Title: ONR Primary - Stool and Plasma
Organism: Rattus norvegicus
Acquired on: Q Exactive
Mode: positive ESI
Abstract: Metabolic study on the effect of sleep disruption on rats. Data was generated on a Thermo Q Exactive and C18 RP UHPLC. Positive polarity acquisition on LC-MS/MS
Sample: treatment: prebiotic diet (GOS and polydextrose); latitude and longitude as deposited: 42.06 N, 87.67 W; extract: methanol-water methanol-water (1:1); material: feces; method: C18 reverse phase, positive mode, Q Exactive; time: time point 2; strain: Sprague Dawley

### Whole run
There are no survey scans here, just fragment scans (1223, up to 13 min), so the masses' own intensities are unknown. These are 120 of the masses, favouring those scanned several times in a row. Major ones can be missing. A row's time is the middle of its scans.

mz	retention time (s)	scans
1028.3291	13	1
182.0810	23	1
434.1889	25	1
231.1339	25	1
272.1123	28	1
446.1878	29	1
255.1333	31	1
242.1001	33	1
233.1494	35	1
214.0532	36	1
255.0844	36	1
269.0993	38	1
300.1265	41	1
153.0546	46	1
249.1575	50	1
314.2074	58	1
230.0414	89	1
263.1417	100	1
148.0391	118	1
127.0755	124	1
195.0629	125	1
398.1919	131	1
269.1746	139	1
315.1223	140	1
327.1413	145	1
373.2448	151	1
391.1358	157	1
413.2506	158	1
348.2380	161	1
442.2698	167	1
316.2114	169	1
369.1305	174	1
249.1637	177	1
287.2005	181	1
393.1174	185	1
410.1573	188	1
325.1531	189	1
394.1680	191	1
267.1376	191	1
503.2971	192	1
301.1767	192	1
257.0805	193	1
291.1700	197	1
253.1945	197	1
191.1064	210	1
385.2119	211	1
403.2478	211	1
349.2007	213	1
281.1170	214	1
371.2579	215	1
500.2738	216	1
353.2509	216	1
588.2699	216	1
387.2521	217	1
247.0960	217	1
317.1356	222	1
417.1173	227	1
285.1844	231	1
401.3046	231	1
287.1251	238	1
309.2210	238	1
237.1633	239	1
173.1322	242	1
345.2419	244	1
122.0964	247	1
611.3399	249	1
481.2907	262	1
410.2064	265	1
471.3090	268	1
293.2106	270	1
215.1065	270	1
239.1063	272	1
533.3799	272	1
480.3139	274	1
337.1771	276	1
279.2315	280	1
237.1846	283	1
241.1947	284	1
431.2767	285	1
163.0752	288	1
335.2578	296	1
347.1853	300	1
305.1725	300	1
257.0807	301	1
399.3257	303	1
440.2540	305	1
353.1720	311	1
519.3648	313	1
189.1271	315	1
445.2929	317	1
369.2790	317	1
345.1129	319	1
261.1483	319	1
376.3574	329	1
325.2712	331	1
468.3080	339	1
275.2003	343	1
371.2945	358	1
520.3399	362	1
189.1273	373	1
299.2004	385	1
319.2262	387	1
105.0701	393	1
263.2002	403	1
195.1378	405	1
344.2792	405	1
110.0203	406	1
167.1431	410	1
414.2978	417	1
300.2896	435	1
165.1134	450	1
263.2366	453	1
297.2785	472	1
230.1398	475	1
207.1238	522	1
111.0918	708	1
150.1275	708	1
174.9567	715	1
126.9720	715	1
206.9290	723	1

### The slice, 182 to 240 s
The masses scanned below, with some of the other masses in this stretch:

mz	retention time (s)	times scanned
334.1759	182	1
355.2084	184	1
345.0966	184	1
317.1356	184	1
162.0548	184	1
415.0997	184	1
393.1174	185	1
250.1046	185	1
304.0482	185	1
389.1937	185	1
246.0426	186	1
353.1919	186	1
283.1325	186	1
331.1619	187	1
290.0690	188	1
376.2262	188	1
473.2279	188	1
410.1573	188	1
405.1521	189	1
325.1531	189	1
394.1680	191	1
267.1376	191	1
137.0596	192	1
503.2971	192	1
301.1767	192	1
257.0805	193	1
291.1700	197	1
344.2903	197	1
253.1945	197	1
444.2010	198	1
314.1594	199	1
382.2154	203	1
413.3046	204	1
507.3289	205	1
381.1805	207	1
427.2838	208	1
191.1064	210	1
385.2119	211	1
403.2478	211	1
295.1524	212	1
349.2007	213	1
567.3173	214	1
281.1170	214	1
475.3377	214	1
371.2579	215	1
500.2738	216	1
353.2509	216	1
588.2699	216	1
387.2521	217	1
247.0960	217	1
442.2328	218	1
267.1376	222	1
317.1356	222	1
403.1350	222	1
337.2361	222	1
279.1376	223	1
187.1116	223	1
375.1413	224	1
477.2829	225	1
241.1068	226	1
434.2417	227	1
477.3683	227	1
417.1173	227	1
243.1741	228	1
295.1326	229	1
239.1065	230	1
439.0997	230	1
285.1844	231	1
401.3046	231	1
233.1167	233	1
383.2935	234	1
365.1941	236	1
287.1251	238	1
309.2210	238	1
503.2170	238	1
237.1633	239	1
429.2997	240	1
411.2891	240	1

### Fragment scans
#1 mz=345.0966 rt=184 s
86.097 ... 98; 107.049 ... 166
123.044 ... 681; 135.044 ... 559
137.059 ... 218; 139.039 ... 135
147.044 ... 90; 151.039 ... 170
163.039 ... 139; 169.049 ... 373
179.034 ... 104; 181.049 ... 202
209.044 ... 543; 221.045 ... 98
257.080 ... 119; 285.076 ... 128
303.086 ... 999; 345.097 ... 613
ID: The ion is C18H17O7+.

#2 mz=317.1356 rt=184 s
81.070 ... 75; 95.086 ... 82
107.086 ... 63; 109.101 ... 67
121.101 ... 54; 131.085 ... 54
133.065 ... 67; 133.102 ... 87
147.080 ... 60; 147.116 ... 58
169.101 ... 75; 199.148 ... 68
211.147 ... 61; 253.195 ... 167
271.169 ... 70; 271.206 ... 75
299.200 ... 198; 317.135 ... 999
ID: By mass alone: 133.102 C10H13+, 109.101 C8H13+, 107.086 C8H11+, 95.086 C7H11+, 81.070 C6H9+. Formula: undetermined. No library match.

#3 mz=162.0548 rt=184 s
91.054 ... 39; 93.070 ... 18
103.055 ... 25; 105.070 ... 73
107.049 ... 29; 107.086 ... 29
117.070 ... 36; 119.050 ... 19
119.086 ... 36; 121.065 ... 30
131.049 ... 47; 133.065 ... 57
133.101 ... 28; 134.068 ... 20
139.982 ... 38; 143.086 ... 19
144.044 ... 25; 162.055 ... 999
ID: Losses from the precursor: H2O to 144.044, HNCO to 119.050. Ion formula probably C9H8NO2+.

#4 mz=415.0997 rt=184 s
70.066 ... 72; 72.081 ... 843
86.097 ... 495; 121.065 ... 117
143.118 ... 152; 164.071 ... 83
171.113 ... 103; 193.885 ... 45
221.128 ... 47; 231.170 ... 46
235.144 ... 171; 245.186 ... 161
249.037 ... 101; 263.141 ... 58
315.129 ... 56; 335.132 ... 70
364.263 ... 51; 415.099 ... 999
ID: By mass alone: 143.118 C7H15N2O+, 121.065 C8H9O+, 86.097 C5H12N+, 72.081 C4H10N+, 70.066 C4H8N+. Often a marker: 86.097 (leucine or isoleucine immonium); isomers are possible. Formula: undetermined. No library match.

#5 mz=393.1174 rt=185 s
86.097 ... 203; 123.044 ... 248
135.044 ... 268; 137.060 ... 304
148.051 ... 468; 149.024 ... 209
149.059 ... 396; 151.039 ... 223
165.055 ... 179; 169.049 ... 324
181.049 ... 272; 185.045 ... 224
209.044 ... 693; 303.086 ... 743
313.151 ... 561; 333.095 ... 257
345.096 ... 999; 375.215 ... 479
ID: Losses from the precursor: HPO3 to 313.151. By mass alone: 123.044 C7H7O2+, 86.097 C5H12N+. Often a marker: 86.097 (leucine or isoleucine immonium); isomers are possible. Formula: undetermined. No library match.

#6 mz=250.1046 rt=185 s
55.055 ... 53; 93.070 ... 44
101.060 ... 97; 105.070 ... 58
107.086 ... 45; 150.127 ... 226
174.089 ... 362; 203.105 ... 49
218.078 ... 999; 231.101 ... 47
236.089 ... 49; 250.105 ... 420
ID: C11H17NNaO4+; most likely C11H17NO4 as [M+Na]+. No structure assigned.

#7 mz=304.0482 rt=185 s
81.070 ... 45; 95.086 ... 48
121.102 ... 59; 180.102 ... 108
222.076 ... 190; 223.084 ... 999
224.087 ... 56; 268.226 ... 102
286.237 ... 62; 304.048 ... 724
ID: By mass alone: 121.102 C9H13+. Formula candidates: C11H14NO7S+, score 0.68. If right, neutral C11H13NO7S, [M+H]+. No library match.

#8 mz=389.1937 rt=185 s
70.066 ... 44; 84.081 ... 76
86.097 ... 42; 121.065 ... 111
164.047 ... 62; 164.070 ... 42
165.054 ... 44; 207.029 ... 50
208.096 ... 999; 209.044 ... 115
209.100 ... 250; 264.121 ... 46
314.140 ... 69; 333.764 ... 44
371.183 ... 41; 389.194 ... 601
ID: Ion formula probably C20H30NaO6+. This scan alone may not settle the call.

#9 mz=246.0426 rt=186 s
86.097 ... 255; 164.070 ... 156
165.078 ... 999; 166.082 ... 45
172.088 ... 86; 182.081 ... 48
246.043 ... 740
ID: Formula candidates: C9H12NO5S+, score 0.72. If right, neutral C9H11NO5S, [M+H]+. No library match.

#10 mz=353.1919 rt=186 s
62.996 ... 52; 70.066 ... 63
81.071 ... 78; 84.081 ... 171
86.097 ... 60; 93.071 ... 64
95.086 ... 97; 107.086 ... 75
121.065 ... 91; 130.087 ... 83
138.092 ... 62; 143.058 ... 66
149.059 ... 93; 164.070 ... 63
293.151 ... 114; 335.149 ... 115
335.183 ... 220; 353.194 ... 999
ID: By mass alone: 130.087 C6H12NO2+, 121.065 C8H9O+, 95.086 C7H11+, 84.081 C5H10N+, 81.071 C6H9+. Often a marker: 84.081 (lysine or pipecolate immonium); isomers are possible. Formula: undetermined. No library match.

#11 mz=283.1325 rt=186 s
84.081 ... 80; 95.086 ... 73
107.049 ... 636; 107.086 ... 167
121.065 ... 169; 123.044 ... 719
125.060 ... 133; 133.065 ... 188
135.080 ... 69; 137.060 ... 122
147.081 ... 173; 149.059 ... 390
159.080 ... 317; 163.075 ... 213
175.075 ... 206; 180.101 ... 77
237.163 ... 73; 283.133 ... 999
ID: By mass alone: 125.060 C7H9O2+, 123.044 C7H7O2+, 121.065 C8H9O+, 107.086 C8H11+, 107.049 C7H7O+. Formula: undetermined. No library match.

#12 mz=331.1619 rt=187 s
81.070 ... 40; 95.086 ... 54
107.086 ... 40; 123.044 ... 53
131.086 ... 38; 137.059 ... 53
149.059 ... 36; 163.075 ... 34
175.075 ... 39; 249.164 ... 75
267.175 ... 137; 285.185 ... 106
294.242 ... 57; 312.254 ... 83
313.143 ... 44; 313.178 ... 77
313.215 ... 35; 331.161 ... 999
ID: By mass alone: 131.086 C10H11+, 123.044 C7H7O2+, 107.086 C8H11+, 95.086 C7H11+, 81.070 C6H9+. Formula: undetermined. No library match.

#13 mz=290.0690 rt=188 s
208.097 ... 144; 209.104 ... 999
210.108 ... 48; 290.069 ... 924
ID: Formula candidates: C11H16NO6S+, score 0.86. If right, neutral C11H15NO6S, [M+H]+. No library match.

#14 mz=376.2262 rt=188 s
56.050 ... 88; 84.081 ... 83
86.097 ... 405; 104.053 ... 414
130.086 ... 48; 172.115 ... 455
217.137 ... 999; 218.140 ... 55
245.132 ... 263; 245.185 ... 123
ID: C17H34N3O4S+; most likely C17H33N3O4S as [M+H]+. No structure assigned. Class: Carboxylic acids and derivatives. This scan alone may not settle the call.

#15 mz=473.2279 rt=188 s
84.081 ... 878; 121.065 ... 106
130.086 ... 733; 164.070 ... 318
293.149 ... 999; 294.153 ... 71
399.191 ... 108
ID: By mass alone: 130.086 C6H12NO2+, 121.065 C8H9O+, 84.081 C5H10N+. Often a marker: 84.081 (lysine or pipecolate immonium); isomers are possible. Formula candidates: C25H33N2O7+, score 0.80. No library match.

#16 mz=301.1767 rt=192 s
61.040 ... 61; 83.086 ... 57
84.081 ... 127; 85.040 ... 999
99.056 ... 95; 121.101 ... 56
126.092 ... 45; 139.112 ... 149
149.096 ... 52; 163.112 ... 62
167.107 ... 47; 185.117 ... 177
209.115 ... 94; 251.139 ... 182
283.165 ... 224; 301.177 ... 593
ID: By mass alone: 163.112 C11H15O+, 139.112 C9H15O+, 99.056 C4H7N2O+, 85.040 C3H5N2O+, 84.081 C5H10N+. Formula candidates: C14H25N2O5+, score 0.68; C15H21N6O+, score 0.20. If right, neutral C14H24N2O5, [M+H]+. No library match.

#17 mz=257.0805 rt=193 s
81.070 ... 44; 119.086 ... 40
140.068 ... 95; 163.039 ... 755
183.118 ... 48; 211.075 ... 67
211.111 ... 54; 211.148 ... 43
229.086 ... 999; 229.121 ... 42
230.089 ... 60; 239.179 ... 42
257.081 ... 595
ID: The ion is C15H13O4+.

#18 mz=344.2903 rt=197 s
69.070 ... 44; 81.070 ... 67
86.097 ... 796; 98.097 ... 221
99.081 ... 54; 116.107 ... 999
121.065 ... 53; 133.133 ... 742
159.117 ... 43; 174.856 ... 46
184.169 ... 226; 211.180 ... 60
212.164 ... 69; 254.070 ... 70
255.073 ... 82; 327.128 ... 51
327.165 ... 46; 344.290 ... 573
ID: C18H38N3O3+; most likely C18H37N3O3 as [M+H]+. No structure assigned. Class: Carboxylic acids and derivatives.

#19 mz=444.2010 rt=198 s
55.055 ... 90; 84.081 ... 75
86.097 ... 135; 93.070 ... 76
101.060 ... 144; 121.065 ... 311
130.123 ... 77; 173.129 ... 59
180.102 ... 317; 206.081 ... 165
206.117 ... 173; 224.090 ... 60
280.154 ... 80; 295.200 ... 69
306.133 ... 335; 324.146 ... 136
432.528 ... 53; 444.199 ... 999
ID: By mass alone: 130.123 C7H16NO+, 121.065 C8H9O+, 101.060 C5H9O2+, 93.070 C7H9+, 86.097 C5H12N+. Often a marker: 86.097 (leucine or isoleucine immonium); isomers are possible. Formula: undetermined. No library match.

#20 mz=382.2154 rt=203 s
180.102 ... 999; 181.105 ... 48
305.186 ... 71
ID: Formula only (level 4): C19H31N3O3S, [M+H]+.

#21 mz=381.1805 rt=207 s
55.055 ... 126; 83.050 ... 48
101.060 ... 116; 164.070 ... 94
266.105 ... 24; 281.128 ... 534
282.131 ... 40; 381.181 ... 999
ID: C22H25N2O4+; most likely C22H24N2O4 as [M+H]+. No structure assigned.

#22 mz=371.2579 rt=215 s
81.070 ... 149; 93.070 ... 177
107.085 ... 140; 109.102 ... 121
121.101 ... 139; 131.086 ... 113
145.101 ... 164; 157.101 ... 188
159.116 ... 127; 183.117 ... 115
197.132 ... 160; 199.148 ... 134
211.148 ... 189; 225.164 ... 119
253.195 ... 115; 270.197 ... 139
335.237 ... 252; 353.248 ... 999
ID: Level 3: related to the [M+H-H2O]+ ion of Deoxycholic acid, CC(CCC(=O)O)C1CCC2C3CCC4CC(O)CCC4(C)C3CC(O)C12C, with -H4 (-4.0313 Da). 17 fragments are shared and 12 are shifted. That gives C24H35O3+. The formula is firmer than the structure.

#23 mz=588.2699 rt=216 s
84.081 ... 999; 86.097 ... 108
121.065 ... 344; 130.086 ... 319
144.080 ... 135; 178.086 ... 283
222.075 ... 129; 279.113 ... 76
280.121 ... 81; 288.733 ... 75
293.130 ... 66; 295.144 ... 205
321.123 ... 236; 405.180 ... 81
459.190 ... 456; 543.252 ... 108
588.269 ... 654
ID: Ion formula probably C33H38N3O7+.

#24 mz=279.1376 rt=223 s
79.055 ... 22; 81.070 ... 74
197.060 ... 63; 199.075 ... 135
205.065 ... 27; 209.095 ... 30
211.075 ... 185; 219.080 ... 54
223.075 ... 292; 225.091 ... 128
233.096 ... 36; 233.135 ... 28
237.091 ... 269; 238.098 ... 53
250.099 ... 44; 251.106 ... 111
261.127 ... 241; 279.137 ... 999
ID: The ion is C19H19O2+.
Structure candidates for C19H18O2 [M+H]+, most likely first: Oc1ccc2cc1-c1cc(ccc1O)CCC=CC=CC2, p=0.10; not listed, p=0.90

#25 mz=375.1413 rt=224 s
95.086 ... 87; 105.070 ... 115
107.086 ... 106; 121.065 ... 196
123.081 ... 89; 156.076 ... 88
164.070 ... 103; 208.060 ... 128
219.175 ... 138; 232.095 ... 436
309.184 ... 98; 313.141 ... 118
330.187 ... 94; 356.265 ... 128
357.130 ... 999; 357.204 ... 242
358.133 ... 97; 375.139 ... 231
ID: Losses from the precursor: H2O to 357.130. Ion formula probably C18H24NaO7+.

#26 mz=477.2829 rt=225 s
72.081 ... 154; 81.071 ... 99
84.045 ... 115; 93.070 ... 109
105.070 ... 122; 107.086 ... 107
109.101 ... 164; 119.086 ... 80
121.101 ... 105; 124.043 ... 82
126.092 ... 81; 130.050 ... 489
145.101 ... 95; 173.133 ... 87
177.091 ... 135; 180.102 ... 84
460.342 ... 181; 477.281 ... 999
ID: By mass alone: 130.050 C5H8NO3+, 109.101 C8H13+, 105.070 C8H9+, 84.045 C4H6NO+, 72.081 C4H10N+. Often a marker: 84.045 (glutamate or glutamine fragment); isomers are possible. Formula: undetermined. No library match.

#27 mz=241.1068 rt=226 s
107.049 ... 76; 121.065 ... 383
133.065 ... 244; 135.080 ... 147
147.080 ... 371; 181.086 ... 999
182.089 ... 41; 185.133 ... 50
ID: C12H17O5+; most likely C12H16O5 as [M+H]+. No structure assigned.

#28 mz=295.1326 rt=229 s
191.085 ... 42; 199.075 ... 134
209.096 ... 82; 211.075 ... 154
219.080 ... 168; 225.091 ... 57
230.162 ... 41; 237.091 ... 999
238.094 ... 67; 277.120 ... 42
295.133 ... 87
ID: The ion is C19H19O3+.

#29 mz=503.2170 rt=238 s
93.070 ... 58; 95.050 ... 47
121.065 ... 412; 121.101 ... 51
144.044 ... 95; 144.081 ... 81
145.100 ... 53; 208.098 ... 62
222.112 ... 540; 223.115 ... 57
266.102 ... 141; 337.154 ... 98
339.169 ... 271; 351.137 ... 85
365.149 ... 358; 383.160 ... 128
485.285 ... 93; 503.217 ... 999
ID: By mass alone: 144.081 C10H10N+, 121.101 C9H13+, 121.065 C8H9O+, 95.050 C6H7O+, 93.070 C7H9+. Formula candidates: C21H35N4O8S+, score 0.15. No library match.

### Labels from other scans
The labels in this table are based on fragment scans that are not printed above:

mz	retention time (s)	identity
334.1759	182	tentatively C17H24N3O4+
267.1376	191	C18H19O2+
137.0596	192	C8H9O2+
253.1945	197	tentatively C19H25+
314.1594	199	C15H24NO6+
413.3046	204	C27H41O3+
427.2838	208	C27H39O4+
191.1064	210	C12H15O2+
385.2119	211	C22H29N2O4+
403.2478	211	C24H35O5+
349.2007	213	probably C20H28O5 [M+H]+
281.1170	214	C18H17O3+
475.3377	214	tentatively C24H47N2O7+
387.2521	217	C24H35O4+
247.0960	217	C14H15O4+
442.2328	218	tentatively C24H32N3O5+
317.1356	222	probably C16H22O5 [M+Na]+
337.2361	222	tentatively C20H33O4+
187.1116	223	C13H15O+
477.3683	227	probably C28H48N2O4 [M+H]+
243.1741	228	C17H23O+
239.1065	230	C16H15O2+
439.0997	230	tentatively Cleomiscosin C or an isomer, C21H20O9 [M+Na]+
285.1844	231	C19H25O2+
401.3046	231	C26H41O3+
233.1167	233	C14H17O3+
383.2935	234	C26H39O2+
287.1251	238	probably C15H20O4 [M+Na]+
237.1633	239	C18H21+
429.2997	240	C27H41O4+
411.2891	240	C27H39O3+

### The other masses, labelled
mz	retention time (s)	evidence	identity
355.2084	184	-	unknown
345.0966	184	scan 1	C18H17O7+
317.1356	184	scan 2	unknown
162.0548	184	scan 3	tentatively C9H8NO2+
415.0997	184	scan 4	unknown
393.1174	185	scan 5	unknown
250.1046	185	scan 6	probably C11H17NO4 [M+Na]+
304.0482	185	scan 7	unknown
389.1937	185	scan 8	tentatively C20H30NaO6+
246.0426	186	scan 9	unknown
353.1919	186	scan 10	unknown
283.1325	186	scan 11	unknown
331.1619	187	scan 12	unknown
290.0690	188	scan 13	unknown
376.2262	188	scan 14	probably C17H33N3O4S [M+H]+
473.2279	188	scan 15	unknown
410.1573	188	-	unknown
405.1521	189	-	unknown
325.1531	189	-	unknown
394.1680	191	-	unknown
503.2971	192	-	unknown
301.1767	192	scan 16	unknown
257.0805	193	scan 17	C15H13O4+
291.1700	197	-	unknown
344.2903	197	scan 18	probably C18H37N3O3 [M+H]+
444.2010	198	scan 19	unknown
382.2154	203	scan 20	probably C19H31N3O3S [M+H]+
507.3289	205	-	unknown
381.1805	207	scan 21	probably C22H24N2O4 [M+H]+
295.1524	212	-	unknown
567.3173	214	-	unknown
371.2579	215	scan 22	C24H35O3+
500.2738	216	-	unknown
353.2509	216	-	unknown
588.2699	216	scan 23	tentatively C33H38N3O7+
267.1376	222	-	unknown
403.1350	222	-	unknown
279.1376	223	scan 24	C19H19O2+
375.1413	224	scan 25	tentatively C18H24NaO7+
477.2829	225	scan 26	unknown
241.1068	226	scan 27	probably C12H16O5 [M+H]+
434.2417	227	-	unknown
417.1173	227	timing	probably [M+H]+ of the molecule that gives 439.0997 (tentatively Cleomiscosin C or an isomer)
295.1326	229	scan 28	C19H19O3+
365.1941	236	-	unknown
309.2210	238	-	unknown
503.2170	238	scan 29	unknown

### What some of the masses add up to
- At 230 s, 2 masses probably come from one molecule, tentatively Cleomiscosin C or an isomer (C21H20O9): 439.0997 [M+Na]+ and 417.1173 [M+H]+.